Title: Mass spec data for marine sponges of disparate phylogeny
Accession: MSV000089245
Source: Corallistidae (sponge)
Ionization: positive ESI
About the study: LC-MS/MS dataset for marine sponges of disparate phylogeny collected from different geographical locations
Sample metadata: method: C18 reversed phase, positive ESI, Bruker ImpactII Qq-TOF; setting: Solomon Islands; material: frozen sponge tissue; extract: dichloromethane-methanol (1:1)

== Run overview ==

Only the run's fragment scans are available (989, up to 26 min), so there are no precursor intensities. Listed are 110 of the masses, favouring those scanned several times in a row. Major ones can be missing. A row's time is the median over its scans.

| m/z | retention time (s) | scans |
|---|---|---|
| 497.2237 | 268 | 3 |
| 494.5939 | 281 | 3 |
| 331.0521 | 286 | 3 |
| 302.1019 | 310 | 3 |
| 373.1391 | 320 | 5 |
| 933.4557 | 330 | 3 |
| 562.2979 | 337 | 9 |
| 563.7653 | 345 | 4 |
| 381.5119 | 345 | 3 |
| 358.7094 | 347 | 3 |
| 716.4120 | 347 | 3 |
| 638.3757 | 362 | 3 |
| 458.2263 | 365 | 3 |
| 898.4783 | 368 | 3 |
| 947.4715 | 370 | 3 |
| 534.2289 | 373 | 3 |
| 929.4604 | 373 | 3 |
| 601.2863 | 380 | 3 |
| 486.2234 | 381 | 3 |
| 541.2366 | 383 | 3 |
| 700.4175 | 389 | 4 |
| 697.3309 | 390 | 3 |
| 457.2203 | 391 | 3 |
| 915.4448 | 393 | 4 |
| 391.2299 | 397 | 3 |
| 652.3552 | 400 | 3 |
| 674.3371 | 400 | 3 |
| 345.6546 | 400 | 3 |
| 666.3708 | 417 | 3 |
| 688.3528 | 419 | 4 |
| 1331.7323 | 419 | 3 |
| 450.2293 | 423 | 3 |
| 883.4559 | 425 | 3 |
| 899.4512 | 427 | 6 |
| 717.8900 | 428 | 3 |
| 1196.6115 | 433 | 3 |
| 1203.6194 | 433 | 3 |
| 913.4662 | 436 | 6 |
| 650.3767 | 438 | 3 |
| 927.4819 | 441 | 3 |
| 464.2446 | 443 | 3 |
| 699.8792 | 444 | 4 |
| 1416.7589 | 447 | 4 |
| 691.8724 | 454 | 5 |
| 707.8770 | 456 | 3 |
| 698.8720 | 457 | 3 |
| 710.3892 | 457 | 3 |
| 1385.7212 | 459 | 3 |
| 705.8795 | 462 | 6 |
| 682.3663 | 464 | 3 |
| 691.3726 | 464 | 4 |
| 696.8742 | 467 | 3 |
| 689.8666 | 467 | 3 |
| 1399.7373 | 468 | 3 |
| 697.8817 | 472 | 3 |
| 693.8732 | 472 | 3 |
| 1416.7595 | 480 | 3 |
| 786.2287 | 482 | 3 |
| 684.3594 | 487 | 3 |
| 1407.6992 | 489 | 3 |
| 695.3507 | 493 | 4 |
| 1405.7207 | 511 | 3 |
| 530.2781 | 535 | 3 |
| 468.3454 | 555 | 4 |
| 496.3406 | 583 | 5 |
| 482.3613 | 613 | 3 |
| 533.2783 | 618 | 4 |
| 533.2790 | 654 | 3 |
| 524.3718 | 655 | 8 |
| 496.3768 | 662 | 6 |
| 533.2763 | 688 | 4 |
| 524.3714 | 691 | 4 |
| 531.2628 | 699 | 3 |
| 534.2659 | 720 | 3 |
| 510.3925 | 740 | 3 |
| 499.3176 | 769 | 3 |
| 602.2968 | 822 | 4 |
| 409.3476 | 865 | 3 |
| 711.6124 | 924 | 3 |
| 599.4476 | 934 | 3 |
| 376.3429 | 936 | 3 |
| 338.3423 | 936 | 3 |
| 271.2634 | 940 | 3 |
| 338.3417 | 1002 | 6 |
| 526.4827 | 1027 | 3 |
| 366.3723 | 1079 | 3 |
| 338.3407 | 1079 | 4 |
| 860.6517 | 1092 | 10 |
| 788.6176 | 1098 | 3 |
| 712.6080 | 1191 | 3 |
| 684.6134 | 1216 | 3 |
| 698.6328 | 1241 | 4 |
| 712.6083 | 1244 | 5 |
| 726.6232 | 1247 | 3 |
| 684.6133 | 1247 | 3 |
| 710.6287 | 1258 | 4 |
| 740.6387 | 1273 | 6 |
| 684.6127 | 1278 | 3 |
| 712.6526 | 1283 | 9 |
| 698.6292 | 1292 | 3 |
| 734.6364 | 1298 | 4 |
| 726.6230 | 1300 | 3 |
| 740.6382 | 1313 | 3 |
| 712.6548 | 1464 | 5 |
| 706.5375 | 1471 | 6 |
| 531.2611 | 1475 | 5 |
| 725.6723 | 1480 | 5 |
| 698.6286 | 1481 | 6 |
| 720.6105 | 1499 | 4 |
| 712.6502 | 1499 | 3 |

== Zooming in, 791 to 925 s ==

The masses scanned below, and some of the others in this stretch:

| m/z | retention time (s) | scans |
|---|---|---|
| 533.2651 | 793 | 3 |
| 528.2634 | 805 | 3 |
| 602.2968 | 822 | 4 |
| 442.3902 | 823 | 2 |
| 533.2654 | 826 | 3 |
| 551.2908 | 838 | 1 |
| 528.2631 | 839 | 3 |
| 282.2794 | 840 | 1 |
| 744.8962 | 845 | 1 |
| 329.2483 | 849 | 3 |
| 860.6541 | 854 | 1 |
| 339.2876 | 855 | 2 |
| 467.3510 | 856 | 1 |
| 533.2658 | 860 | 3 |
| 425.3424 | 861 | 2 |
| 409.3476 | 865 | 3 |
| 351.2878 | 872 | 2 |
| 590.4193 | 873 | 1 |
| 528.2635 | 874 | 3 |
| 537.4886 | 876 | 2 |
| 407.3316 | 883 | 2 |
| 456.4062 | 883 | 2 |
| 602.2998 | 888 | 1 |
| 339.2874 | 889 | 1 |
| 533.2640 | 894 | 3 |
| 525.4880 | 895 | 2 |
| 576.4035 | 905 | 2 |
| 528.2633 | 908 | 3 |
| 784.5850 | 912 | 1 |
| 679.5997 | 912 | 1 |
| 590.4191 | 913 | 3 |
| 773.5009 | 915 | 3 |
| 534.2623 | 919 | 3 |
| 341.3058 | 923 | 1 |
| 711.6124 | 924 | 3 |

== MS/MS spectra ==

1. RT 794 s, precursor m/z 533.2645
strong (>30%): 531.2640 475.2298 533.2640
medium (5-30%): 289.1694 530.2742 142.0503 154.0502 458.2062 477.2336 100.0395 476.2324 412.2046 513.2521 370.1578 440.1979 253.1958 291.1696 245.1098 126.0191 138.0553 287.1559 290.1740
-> By mass alone: 142.0503 C6H8NO3+, 126.0191 C5H4NO3+, 100.0395 C4H6NO2+.

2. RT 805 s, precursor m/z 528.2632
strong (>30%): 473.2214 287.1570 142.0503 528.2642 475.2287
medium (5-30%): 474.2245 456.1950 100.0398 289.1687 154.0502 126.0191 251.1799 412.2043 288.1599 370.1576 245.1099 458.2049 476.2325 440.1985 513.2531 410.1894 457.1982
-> By mass alone: 142.0503 C6H8NO3+, 126.0191 C5H4NO3+, 100.0398 C4H6NO2+.

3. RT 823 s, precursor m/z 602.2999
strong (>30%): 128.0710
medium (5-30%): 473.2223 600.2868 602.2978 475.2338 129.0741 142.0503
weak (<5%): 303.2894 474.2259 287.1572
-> By mass alone: 142.0503 C6H8NO3+. Formula candidates: C29H48NO10S+, score 0.15.

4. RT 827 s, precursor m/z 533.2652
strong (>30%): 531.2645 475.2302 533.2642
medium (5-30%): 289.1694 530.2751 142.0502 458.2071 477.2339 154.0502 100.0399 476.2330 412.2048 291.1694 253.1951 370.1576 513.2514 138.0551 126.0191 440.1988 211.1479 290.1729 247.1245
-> By mass alone: 142.0502 C6H8NO3+, 126.0191 C5H4NO3+, 100.0399 C4H6NO2+.

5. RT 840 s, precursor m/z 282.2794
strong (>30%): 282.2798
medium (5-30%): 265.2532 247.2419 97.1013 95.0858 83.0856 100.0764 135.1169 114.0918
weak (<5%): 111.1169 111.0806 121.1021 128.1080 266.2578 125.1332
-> Tentatively the lipid FA 18:1 amide (C18H35NO, [M+H]+).
Peaks: 83.0856 C6H11+; 95.0858 C7H11+; 97.1013 C7H13+; 100.0764 C5H10NO+; 111.0806 C7H11O+; 111.1169 C8H15+; 114.0918 C6H12NO+; 121.1021 C9H13+; 125.1332 C9H17+; 128.1080 C7H14NO+; 135.1169 C10H15+; 247.2419 C18H31+ (loss of H2O + NH3); 265.2532 C18H33O+ (loss of NH3); 282.2798 C18H36NO+ (precursor)

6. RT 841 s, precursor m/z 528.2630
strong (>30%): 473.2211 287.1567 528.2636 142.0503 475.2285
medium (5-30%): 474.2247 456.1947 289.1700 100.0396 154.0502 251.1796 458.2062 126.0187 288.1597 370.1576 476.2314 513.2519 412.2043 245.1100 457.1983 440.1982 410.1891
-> By mass alone: 142.0503 C6H8NO3+, 126.0187 C5H4NO3+, 100.0396 C4H6NO2+.

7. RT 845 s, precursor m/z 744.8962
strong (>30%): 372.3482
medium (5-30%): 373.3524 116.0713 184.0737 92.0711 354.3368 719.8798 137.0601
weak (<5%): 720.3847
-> By mass alone: 116.0713 C5H10NO2+, 92.0711 C3H10NO2+.

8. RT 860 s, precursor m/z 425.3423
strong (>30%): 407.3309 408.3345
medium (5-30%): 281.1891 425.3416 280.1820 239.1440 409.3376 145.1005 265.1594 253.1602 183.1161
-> Tentative composition C29H45O2+.
Peaks: 145.1005 C11H13+; 183.1161 C14H15+; 239.1440 C17H19O+; 253.1602 C18H21O+; 281.1891 C20H25O+; 407.3309 C29H43O+ (loss of H2O); 425.3416 C29H45O2+ (precursor)

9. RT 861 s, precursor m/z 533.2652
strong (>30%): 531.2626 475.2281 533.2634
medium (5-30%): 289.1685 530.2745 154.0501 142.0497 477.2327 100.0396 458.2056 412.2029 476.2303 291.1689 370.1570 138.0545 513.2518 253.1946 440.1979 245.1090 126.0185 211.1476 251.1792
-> By mass alone: 142.0497 C6H8NO3+, 126.0185 C5H4NO3+, 100.0396 C4H6NO2+.

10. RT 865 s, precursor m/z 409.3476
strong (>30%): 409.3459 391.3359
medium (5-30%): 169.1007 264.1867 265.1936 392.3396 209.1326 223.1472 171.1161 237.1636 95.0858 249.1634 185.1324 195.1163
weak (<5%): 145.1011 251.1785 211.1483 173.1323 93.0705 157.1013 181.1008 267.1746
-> The ion is C29H45O+.
Peaks: 93.0705 C7H9+; 95.0858 C7H11+; 145.1011 C11H13+; 157.1013 C12H13+; 169.1007 C13H13+; 171.1161 C13H15+; 173.1323 C13H17+; 181.1008 C14H13+; 185.1324 C14H17+; 195.1163 C15H15+; 209.1326 C16H17+; 211.1483 C16H19+; 223.1472 C17H19+; 237.1636 C18H21+; 251.1785 C19H23+; 264.1867 C20H24+•; 265.1936 C20H25+; 267.1746 C19H23O+; 391.3359 C29H43+ (loss of H2O); 409.3459 C29H45O+ (precursor)

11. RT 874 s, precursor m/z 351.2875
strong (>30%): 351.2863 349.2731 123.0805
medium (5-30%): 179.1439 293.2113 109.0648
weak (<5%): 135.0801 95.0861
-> Formula candidates: C22H39O3+, score 0.53; C20H40NaO3+, score 0.10. Assuming C22H39O3+: fragments: 293.2113 C18H29O3+, 179.1439 C12H19O+, 135.0801 C9H11O+, 123.0805 C8H11O+, 109.0648 C7H9O+.

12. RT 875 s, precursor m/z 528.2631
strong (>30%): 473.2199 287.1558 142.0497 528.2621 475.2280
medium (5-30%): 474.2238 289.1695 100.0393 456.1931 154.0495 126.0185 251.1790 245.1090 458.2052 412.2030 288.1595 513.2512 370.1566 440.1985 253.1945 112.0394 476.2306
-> By mass alone: 142.0497 C6H8NO3+, 126.0185 C5H4NO3+, 112.0394 C5H6NO2+, 100.0393 C4H6NO2+.

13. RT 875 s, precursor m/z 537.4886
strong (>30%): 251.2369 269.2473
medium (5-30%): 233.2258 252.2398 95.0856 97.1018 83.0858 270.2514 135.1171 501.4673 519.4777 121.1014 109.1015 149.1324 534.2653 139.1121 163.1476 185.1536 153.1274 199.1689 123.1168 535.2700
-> The ion is C34H65O4+. Class: Fatty Acyls.
Peaks: 83.0858 C6H11+; 95.0856 C7H11+; 97.1018 C7H13+; 109.1015 C8H13+; 121.1014 C9H13+; 123.1168 C9H15+; 135.1171 C10H15+; 139.1121 C9H15O+; 149.1324 C11H17+; 153.1274 C10H17O+; 163.1476 C12H19+; 185.1536 C11H21O2+; 199.1689 C12H23O2+; 233.2258 C17H29+; 251.2369 C17H31O+; 269.2473 C17H33O2+; 501.4673 C34H61O2+ (loss of 2 H2O); 519.4777 C34H63O3+ (loss of H2O)

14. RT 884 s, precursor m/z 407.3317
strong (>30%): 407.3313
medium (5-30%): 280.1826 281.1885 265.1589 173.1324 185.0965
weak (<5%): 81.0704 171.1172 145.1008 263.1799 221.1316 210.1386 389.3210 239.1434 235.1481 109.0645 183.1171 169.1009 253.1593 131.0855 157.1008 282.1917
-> Tentative composition C29H43O+.
Peaks: 81.0704 C6H9+; 109.0645 C7H9O+; 131.0855 C10H11+; 145.1008 C11H13+; 157.1008 C12H13+; 169.1009 C13H13+; 171.1172 C13H15+; 173.1324 C13H17+; 183.1171 C14H15+; 185.0965 C13H13O+; 221.1316 C17H17+; 235.1481 C18H19+; 239.1434 C17H19O+; 253.1593 C18H21O+; 263.1799 C20H23+; 265.1589 C19H21O+; 280.1826 C20H24O+•; 281.1885 C20H25O+; 389.3210 C29H41+ (loss of H2O); 407.3313 C29H43O+ (precursor)

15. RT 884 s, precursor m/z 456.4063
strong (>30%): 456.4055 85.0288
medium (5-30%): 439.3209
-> The ion is C27H54NO4+. This scan alone may not settle the call.
Peaks: 85.0288 C4H5O2+; 456.4055 C27H54NO4+ (precursor)

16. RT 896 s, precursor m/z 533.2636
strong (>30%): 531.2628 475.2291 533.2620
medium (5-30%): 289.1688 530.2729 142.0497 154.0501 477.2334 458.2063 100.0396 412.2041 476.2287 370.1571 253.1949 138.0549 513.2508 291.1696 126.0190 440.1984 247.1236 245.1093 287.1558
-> By mass alone: 142.0497 C6H8NO3+, 126.0190 C5H4NO3+, 100.0396 C4H6NO2+.

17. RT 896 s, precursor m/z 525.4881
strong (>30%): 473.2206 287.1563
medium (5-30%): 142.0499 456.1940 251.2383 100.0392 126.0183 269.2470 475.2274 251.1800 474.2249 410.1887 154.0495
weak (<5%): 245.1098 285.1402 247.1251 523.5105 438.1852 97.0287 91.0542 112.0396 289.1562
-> The ion is C33H65O4+. This scan alone may not settle the call. Much of the strong signal is not assigned to this ion.

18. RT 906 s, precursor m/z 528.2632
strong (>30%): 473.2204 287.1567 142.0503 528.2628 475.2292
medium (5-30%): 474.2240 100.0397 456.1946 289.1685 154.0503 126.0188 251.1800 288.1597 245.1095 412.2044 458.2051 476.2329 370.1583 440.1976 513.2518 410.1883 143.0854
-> By mass alone: 143.0854 C11H11+, 142.0503 C6H8NO3+, 126.0188 C5H4NO3+, 100.0397 C4H6NO2+.

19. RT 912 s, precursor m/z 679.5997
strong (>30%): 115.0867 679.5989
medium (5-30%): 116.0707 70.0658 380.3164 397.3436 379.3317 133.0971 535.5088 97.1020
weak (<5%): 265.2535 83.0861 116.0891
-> Likely formula C41H78N2O5 ([M+H]+, ion C41H79N2O5+). Class: Carboxylic acids and derivatives.
Chance of each structure for C41H78N2O5 [M+H]+: CCCCCCCCC=CCCCCCCCC(=O)OC(CCCCCCCCCCCCCCC)CC(=O)NC(CCCN)C(=O)O (in silico) 0.13; CCCCCCCCC=CCCCCCCCC(=O)OC(CCCCCCCCC)CCCCCCCC(=O)NC(CCCN)C(=O)O 0.06; CCCCCCCCC=CCCCCCCCC(=O)OC(CCCCCC)CCCCCCCCCCC(=O)NC(CCCN)C(=O)O (in silico) 0.03; other 0.78
Peaks: 70.0658 C4H8N+; 83.0861 C6H11+; 97.1020 C7H13+; 115.0867 C5H11N2O+; 116.0707 C5H10NO2+; 133.0971 C5H13N2O2+; 265.2535 C18H33O+; 379.3317 C23H43N2O2+; 380.3164 C23H42NO3+; 397.3436 C23H45N2O3+; 535.5088 C35H67O3+; 679.5989 C41H79N2O5+ (precursor)

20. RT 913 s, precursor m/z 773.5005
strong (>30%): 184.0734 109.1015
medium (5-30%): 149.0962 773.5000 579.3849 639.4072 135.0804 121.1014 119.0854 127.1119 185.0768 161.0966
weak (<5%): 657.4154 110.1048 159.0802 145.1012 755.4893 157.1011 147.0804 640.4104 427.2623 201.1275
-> By mass alone: 121.1014 C9H13+, 119.0854 C9H11+, 109.1015 C8H13+.

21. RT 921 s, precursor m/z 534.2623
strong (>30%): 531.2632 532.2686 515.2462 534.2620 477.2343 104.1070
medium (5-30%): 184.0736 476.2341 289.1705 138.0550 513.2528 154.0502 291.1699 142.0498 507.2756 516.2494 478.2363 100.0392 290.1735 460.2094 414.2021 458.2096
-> By mass alone: 142.0498 C6H8NO3+, 104.1070 C5H14NO+, 100.0392 C4H6NO2+. Commonly read as 104.1070 (choline), though other structures fit.

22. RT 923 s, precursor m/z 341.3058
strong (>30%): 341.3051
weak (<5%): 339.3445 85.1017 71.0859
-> The ion is C21H41O3+.
Peaks: 71.0859 C5H11+; 85.1017 C6H13+; 341.3051 C21H41O3+ (precursor)

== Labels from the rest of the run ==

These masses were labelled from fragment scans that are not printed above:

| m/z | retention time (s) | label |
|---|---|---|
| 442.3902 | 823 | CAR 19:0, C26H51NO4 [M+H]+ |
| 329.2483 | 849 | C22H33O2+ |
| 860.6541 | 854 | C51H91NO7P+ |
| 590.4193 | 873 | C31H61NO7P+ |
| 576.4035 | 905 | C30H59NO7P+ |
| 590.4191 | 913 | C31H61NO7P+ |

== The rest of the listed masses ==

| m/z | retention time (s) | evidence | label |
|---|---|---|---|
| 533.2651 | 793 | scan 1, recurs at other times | no label (perhaps background, or a peak's tail) |
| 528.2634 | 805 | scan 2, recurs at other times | no label (perhaps background, or a peak's tail) |
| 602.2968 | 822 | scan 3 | no label |
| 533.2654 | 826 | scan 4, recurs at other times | no label (perhaps background, or a peak's tail) |
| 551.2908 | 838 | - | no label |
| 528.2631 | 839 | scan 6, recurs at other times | no label (perhaps background, or a peak's tail) |
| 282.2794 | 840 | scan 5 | tentatively FA 18:1 amide, C18H35NO [M+H]+, usually a lab contaminant |
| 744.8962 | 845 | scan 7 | no label |
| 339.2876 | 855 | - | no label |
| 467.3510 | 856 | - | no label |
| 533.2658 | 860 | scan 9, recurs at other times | no label (perhaps background, or a peak's tail) |
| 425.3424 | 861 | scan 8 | tentatively C29H45O2+ |
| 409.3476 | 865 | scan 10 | C29H45O+ |
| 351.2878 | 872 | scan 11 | no label |
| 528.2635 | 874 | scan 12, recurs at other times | no label (perhaps background, or a peak's tail) |
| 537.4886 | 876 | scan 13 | C34H65O4+ |
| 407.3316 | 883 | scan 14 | tentatively C29H43O+ |
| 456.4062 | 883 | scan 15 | probably C27H54NO4+ |
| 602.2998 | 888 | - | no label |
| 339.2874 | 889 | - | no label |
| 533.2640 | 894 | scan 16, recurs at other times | no label (perhaps background, or a peak's tail) |
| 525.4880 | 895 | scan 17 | probably C33H65O4+ (the spectrum may be mixed) |
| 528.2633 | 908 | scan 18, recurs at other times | no label (perhaps background, or a peak's tail) |
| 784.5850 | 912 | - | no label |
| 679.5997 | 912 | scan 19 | probably C41H78N2O5 [M+H]+ |
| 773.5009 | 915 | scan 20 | no label |
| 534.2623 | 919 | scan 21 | no label |
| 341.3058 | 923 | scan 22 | C21H41O3+ |
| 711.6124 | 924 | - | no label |